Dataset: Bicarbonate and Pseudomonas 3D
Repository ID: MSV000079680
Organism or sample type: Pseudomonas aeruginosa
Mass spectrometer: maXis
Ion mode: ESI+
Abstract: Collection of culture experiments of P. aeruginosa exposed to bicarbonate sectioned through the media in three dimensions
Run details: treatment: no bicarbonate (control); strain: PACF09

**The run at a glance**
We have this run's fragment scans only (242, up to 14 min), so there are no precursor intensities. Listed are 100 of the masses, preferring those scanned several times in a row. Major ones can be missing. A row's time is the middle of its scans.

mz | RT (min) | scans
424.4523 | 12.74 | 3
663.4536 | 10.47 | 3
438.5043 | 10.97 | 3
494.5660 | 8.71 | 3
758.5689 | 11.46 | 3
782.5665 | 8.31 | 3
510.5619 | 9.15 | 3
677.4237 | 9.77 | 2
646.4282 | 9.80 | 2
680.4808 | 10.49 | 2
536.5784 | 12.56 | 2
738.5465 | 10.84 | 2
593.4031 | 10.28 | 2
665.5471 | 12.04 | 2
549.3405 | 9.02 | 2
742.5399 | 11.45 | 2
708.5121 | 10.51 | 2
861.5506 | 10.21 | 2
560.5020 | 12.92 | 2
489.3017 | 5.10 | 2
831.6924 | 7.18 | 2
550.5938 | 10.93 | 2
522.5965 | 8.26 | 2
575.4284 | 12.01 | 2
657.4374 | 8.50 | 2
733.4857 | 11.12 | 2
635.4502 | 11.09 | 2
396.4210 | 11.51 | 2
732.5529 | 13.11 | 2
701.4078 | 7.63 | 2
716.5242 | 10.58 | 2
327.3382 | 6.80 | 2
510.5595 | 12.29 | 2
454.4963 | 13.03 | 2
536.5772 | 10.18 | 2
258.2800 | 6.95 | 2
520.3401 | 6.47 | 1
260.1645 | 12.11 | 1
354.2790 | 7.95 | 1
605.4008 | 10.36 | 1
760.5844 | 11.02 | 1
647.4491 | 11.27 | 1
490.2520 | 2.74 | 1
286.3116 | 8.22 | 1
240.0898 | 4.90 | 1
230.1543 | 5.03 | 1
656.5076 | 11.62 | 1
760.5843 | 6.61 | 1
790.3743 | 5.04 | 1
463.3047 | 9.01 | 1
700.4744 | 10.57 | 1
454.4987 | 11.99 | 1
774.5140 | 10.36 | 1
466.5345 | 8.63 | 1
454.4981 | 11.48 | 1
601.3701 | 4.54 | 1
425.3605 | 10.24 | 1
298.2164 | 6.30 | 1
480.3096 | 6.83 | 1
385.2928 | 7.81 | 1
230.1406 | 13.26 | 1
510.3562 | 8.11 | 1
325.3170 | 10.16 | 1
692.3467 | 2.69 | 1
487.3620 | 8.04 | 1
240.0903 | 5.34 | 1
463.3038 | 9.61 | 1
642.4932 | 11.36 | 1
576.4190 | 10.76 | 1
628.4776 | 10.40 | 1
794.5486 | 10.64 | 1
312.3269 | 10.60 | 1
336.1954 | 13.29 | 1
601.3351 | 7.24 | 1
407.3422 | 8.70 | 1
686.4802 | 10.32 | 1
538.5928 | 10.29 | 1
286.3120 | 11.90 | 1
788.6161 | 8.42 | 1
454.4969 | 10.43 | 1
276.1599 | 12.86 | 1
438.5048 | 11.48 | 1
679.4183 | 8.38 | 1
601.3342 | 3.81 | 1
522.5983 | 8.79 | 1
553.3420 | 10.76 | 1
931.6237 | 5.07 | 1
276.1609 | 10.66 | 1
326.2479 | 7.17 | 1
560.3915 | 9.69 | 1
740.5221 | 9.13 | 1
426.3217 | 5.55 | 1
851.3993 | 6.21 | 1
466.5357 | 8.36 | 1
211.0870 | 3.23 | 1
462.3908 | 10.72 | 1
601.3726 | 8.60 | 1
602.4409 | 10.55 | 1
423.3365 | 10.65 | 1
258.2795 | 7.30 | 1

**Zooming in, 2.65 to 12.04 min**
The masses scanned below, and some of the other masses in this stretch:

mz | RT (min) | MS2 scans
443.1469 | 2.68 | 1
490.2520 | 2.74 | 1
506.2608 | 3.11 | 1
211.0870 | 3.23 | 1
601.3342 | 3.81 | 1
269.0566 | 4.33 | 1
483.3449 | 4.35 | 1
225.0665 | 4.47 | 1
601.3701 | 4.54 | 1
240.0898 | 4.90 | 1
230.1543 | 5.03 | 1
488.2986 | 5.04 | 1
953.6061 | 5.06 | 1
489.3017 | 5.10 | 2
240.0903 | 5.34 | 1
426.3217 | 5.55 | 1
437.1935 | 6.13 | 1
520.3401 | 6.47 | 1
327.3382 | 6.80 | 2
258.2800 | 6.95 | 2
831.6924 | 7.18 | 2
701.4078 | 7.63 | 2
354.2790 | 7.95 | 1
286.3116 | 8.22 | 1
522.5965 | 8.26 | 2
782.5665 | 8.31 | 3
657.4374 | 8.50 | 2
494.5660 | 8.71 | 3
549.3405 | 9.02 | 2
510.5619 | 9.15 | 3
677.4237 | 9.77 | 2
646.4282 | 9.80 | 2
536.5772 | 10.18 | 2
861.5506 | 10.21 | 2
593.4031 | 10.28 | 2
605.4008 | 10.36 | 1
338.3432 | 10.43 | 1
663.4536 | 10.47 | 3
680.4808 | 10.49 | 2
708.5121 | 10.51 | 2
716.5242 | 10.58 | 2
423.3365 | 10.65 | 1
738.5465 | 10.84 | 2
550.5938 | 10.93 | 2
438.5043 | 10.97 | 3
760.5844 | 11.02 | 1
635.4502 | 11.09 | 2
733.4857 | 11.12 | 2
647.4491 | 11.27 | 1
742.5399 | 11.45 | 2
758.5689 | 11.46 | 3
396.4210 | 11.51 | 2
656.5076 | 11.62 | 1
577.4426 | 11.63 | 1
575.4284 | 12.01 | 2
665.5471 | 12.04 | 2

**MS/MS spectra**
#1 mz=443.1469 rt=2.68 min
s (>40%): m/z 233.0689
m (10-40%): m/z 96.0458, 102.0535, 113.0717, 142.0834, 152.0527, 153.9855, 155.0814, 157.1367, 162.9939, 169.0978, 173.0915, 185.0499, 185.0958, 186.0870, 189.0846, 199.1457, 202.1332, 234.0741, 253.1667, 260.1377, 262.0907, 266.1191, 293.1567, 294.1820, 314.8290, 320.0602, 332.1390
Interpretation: Fragments with one fitting formula: 113.0717 C5H9N2O+, 102.0535 C4H8NO2+.

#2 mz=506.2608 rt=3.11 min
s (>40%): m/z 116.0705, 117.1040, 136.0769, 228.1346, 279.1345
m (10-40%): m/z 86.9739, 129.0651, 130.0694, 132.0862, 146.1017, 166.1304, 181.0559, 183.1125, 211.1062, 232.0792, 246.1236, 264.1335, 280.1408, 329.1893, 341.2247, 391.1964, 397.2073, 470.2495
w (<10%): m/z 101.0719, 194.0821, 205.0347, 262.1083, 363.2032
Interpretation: Ion formula probably C24H36N5O7+.
Chance of each structure for C24H35N5O7 [M+H]+: CC(C)C(NC(=O)C(CCC(N)=O)NC(=O)C(N)Cc1ccc(O)cc1)C(=O)N1CCCC1C(=O)O, p=0.08; CC(C)C(NC(=O)C(N)CCC(N)=O)C(=O)NC(Cc1ccc(O)cc1)C(=O)N1CCCC1C(=O)O (in silico), p=0.04; none of these, p=0.88
Peaks: 101.0719 C4H9N2O+; 116.0705 C5H10NO2+; 129.0651 C5H9N2O2+; 183.1125 C9H15N2O2+; 194.0821 C10H12NO3+; 228.1346 C10H18N3O3+; 232.0792 C7H12N4O5+•; 246.1236 C13H16N3O2+; 264.1335 C13H18N3O3+; 279.1345 C14H19N2O4+; 363.2032 C18H27N4O4+; 391.1964 C19H27N4O5+; 397.2073 C18H29N4O6+

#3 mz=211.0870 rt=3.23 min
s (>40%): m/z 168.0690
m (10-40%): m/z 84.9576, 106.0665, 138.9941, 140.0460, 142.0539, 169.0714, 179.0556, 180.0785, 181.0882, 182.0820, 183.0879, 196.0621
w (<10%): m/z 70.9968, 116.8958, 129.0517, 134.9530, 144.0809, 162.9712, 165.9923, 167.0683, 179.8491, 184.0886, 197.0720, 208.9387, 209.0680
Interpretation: Ion C13H11N2O+, likely [M+H]+ of C13H10N2O; structure open.

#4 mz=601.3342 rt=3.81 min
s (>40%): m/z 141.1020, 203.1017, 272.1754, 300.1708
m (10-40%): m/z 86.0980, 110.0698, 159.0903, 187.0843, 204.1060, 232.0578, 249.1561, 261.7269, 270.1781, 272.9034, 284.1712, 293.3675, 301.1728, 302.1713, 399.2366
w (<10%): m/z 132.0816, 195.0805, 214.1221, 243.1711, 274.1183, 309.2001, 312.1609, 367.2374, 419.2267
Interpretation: Ion C30H45N6O7+, likely [M+H]+ of C30H44N6O7; structure open. Likely class: Polypeptides. This scan alone may not settle the call.
Chance of each structure for C30H44N6O7 [M+H]+: CC(C)CC(N)C(=O)NC(Cc1c[nH]c2ccccc12)C(=O)NC(C(=O)N1CCCC1C(=O)NC(CO)C(=O)O)C(C)C (in silico), p=0.12; CCC(C)C(N)C(=O)NC(Cc1c[nH]c2ccccc12)C(=O)NC(C(=O)N1CCCC1C(=O)NC(CO)C(=O)O)C(C)C (in silico), p=0.04; none of these, p=0.84
Peaks: 132.0816 C9H10N+; 141.1020 C7H13N2O+; 159.0903 C10H11N2+; 195.0805 C14H11O+; 203.1017 C8H15N2O4+; 214.1221 C14H16NO+; 243.1711 C12H23N2O3+; 249.1561 C9H21N4O4+; 270.1781 C8H24N5O5+; 272.1754 C16H22N3O+; 274.1183 C14H16N3O3+; 300.1708 C17H22N3O2+; 302.1713 C13H24N3O5+; 312.1609 C19H22NO3+; 367.2374 C23H31N2O2+

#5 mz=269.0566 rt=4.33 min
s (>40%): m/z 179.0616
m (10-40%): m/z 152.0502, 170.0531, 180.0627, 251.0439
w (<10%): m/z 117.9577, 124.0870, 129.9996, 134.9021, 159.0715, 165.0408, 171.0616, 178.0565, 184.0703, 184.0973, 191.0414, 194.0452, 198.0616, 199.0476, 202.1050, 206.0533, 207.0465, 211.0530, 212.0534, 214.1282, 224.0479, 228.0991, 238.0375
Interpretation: Ion formula probably C14H9N2O4+.

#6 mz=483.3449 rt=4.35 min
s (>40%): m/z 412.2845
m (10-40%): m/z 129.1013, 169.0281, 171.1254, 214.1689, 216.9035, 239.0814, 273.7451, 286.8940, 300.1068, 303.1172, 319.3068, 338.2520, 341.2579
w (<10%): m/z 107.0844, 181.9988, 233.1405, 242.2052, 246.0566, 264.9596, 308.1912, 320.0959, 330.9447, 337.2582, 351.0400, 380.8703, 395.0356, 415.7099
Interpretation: Tentatively glycocholic acid, CC(CCC(=O)NCC(=O)O)C1CCC2C3C(O)CC4CC(O)CCC4(C)C3CC(O)C12C or a related isomer (C26H43NO6, [M+NH4]+). Likely class: Steroids and steroid derivatives.
Chance of each structure for C26H43NO6 [M+NH4]+: glycocholic acid, CC(CCC(=O)NCC(=O)O)C1CCC2C3C(O)CC4CC(O)CCC4(C)C3CC(O)C12C, p=0.15; glycohyocholic acid, CC(CCC(=O)NCC(=O)O)C1CCC2C3C(O)C(O)C4CC(O)CCC4(C)C3CCC12C, p=0.06; CC(CCC(=O)NCC(=O)O)C1CCC2C3CC(O)C4CC(O)CCC4(C)C3CC(O)C12C, p=0.05; CC(CCC(=O)NCC(=O)O)C1CCC2C3(O)CCC4CC(O)CCC4(C)C3CC(O)C12C, p=0.04; none of these, p=0.70
Peaks: 107.0844 C8H11+; 129.1013 C6H13N2O+; 337.2582 C17H37O6+; 338.2520 C16H36NO6+; 412.2845 C26H38NO3+

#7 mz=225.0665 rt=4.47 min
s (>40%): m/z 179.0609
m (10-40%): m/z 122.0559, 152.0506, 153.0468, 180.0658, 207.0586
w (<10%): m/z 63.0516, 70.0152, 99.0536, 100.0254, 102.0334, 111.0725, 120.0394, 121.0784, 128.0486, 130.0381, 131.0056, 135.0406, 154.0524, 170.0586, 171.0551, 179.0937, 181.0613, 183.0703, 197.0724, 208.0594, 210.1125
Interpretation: [M+H]+ of C13H8N2O2; best candidate, uncertain: phenazine-1-carboxylic acid, O=C(O)c1cccc2nc3ccccc3nc12. This scan alone may not settle the call.
Chance of each structure for C13H8N2O2 [M+H]+: phenazine-1-carboxylic acid, O=C(O)c1cccc2nc3ccccc3nc12, p=0.57; none of these, p=0.43
Peaks: 102.0334 C7H4N+; 128.0486 C9H6N+ loss of C4H3NO2; 170.0586 C11H8NO+ loss of C2HNO; 171.0551 C10H7N2O+ loss of C3H2O; 179.0609 C12H7N2+ loss of CH2O2

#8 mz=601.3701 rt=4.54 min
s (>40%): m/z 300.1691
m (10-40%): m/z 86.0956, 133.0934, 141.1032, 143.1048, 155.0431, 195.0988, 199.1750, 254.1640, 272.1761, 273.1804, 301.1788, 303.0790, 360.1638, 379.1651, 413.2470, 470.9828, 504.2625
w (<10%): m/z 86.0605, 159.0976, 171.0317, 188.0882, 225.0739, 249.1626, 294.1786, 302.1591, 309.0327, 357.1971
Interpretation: Ion formula probably C31H49N6O6+. This scan alone may not settle the call.
Peaks: 86.0605 C4H8NO+; 86.0956 C5H12N+; 141.1032 C7H13N2O+; 195.0988 C7H11N6O+; 249.1626 C19H21+; 254.1640 C16H20N3+; 272.1761 C16H22N3O+; 300.1691 C17H22N3O2+; 360.1638 C17H22N5O4+

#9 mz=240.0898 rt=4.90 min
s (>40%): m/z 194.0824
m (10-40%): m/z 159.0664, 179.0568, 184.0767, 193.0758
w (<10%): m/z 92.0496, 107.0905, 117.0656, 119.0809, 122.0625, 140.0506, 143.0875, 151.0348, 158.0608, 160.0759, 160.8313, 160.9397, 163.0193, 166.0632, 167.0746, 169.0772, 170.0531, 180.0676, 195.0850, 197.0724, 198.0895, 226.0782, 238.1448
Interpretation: Fragments with one fitting formula: 92.0496 C6H6N+.

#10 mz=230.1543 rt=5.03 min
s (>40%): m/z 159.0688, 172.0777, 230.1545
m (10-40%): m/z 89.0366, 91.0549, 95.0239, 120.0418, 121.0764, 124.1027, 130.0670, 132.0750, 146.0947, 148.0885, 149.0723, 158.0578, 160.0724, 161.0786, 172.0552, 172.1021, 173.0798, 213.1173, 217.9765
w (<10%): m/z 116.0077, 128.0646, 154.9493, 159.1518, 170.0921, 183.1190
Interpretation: Ion C15H20NO+, likely [M+H]+ of C15H19NO; structure open. Much of the strong signal is not assigned to this ion.

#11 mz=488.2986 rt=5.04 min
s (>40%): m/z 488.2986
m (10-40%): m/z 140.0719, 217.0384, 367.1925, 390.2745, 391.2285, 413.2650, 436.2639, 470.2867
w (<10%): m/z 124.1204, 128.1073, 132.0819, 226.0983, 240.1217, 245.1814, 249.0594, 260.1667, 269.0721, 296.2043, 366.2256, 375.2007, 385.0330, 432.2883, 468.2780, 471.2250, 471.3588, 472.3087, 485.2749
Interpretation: Ion formula C26H43NNaO6+; adduct and structure open. This scan alone may not settle the call.

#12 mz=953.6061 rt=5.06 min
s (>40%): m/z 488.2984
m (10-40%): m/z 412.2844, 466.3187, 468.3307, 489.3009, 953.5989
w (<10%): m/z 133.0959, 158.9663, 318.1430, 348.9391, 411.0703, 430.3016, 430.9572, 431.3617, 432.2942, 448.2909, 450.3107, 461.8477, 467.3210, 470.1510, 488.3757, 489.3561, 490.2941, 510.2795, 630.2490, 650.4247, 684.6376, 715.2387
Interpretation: Ion formula probably C52H86N2NaO12+.
Peaks: 133.0959 C5H13N2O2+; 450.3107 C31H41NNa+; 630.2490 C30H41NNaO12+; 953.5989 precursor

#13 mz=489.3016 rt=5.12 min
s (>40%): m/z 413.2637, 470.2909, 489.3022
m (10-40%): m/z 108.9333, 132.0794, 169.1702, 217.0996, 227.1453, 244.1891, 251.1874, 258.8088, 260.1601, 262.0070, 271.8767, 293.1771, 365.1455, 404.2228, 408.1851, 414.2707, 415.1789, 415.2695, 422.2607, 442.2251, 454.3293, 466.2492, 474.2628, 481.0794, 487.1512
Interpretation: Mass differences fit C2H5NO2 to 414.2707. Fragments with one fitting formula: 169.1702 C10H21N2+.

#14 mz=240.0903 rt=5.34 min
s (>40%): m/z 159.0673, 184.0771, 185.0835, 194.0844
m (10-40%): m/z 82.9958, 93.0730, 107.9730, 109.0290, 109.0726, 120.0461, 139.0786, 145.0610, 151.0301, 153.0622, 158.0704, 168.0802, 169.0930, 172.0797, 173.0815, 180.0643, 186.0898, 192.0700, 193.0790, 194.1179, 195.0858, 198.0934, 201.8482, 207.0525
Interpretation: Mass differences fit CH2O2 to 194.0844.

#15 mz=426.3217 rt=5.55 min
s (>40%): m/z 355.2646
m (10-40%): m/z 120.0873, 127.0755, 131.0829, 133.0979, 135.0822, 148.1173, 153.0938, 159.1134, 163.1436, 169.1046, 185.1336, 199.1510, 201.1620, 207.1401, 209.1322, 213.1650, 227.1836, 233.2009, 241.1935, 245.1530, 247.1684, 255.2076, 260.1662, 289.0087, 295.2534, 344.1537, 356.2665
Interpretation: Tentatively cholic acid, CC(CCC(=O)O)C1CCC2C3C(O)CC4CC(O)CCC4(C)C3CC(O)C12C or a related isomer (C24H40O5, [M+NH4]+). Much of the strong signal is not assigned to this ion.

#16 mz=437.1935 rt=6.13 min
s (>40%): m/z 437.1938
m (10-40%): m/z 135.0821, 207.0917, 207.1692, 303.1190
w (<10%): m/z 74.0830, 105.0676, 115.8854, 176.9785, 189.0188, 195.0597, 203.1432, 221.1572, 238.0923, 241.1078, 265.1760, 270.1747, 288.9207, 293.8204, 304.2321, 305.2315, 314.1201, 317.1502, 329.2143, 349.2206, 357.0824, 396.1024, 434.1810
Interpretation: Ion formula probably C24H30NaO6+. This scan alone may not settle the call.

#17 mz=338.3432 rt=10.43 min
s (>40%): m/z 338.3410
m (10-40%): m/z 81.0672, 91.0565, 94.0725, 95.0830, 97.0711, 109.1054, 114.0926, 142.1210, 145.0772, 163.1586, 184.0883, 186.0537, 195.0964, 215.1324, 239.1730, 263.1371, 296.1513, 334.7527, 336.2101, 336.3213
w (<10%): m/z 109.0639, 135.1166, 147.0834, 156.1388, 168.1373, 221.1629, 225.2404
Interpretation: Ion formula probably C22H44NO+. This spectrum alone may not be enough to confirm it. Much of the strong signal is not assigned to this ion.

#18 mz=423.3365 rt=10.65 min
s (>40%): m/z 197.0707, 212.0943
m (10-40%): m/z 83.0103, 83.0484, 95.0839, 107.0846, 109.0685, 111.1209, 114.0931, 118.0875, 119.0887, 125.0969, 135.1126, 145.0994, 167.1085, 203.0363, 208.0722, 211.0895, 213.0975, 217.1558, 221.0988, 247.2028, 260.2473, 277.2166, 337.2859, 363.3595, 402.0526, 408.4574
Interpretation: Fragments with one fitting formula: 125.0969 C8H13O+.

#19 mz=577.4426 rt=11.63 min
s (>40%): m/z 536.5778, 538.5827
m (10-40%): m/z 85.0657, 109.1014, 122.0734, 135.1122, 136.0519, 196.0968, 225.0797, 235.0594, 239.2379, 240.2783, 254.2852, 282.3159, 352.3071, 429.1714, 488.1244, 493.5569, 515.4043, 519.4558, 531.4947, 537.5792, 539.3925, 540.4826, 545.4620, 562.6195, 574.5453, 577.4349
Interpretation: Fragments with one fitting formula: 135.1122 C5H15N2O2+, 109.1014 C8H13+, 85.0657 C5H9O+.

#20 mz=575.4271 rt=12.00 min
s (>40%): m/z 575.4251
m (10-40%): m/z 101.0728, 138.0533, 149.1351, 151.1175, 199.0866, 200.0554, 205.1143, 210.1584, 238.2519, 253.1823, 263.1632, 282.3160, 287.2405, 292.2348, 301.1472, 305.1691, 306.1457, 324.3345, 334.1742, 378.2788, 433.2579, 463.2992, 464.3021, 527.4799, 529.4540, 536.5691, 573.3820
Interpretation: Ion formula probably C33H60NaO6+. Another ion of the same compound would help confirm this.

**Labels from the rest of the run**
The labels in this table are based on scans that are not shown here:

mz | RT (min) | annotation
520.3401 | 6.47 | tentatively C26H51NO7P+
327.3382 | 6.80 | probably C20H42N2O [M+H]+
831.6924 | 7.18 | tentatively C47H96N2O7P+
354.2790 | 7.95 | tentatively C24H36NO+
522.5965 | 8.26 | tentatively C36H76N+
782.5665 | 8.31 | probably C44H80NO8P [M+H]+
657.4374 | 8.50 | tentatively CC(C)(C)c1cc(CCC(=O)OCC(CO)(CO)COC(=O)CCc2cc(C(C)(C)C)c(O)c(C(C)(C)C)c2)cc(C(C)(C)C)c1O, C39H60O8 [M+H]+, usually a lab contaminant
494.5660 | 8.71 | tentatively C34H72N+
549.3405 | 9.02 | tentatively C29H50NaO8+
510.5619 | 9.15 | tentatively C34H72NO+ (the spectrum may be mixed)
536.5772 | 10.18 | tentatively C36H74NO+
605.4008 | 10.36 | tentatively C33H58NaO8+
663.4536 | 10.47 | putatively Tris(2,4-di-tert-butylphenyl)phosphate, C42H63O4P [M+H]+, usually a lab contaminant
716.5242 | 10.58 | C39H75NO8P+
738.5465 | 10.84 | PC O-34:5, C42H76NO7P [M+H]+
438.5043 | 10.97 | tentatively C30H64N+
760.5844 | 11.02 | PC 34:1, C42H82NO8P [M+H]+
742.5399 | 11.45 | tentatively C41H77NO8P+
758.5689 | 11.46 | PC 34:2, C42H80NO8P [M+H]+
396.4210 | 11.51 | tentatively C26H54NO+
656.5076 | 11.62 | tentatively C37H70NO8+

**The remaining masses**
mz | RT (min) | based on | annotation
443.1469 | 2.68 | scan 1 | no label
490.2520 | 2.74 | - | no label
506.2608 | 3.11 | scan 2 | tentatively C24H36N5O7+
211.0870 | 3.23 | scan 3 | probably C13H10N2O [M+H]+
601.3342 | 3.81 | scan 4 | probably C30H44N6O7 [M+H]+
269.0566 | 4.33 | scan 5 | tentatively C14H9N2O4+
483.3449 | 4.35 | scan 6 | tentatively glycocholic acid or an isomer, C26H43NO6 [M+NH4]+
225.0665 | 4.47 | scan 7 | tentatively phenazine-1-carboxylic acid, C13H8N2O2 [M+H]+
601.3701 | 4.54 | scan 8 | tentatively C31H49N6O6+
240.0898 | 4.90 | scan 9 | no label
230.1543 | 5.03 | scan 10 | probably C15H19NO [M+H]+ (the spectrum may be mixed)
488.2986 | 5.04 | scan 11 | probably C26H43NNaO6+
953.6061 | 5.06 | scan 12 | tentatively C52H86N2NaO12+
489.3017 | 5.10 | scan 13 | no label
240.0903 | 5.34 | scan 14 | no label
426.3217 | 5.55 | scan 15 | tentatively cholic acid or an isomer, C24H40O5 [M+NH4]+ (the spectrum may be mixed)
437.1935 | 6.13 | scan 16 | tentatively C24H30NaO6+
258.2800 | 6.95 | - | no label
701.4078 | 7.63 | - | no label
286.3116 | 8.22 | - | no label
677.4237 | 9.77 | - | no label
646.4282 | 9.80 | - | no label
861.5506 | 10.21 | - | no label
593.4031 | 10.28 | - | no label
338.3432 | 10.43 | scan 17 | tentatively C22H44NO+ (the spectrum may be mixed)
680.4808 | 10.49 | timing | probably [M+NH4]+ of the molecule that gives 663.4536 (putatively Tris(2,4-di-tert-butylphenyl)phosphate), usually a lab contaminant
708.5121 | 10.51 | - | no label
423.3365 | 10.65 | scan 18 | no label
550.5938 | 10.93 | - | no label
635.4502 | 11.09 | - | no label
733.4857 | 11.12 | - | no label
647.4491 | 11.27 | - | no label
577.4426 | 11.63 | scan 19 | no label
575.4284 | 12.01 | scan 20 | tentatively C33H60NaO6+
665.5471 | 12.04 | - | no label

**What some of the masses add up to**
- At 10.47 min, 2 masses probably come from one molecule, putatively Tris(2,4-di-tert-butylphenyl)phosphate (C42H63O4P), usually a lab contaminant: 663.4536 [M+H]+ and 680.4808 [M+NH4]+.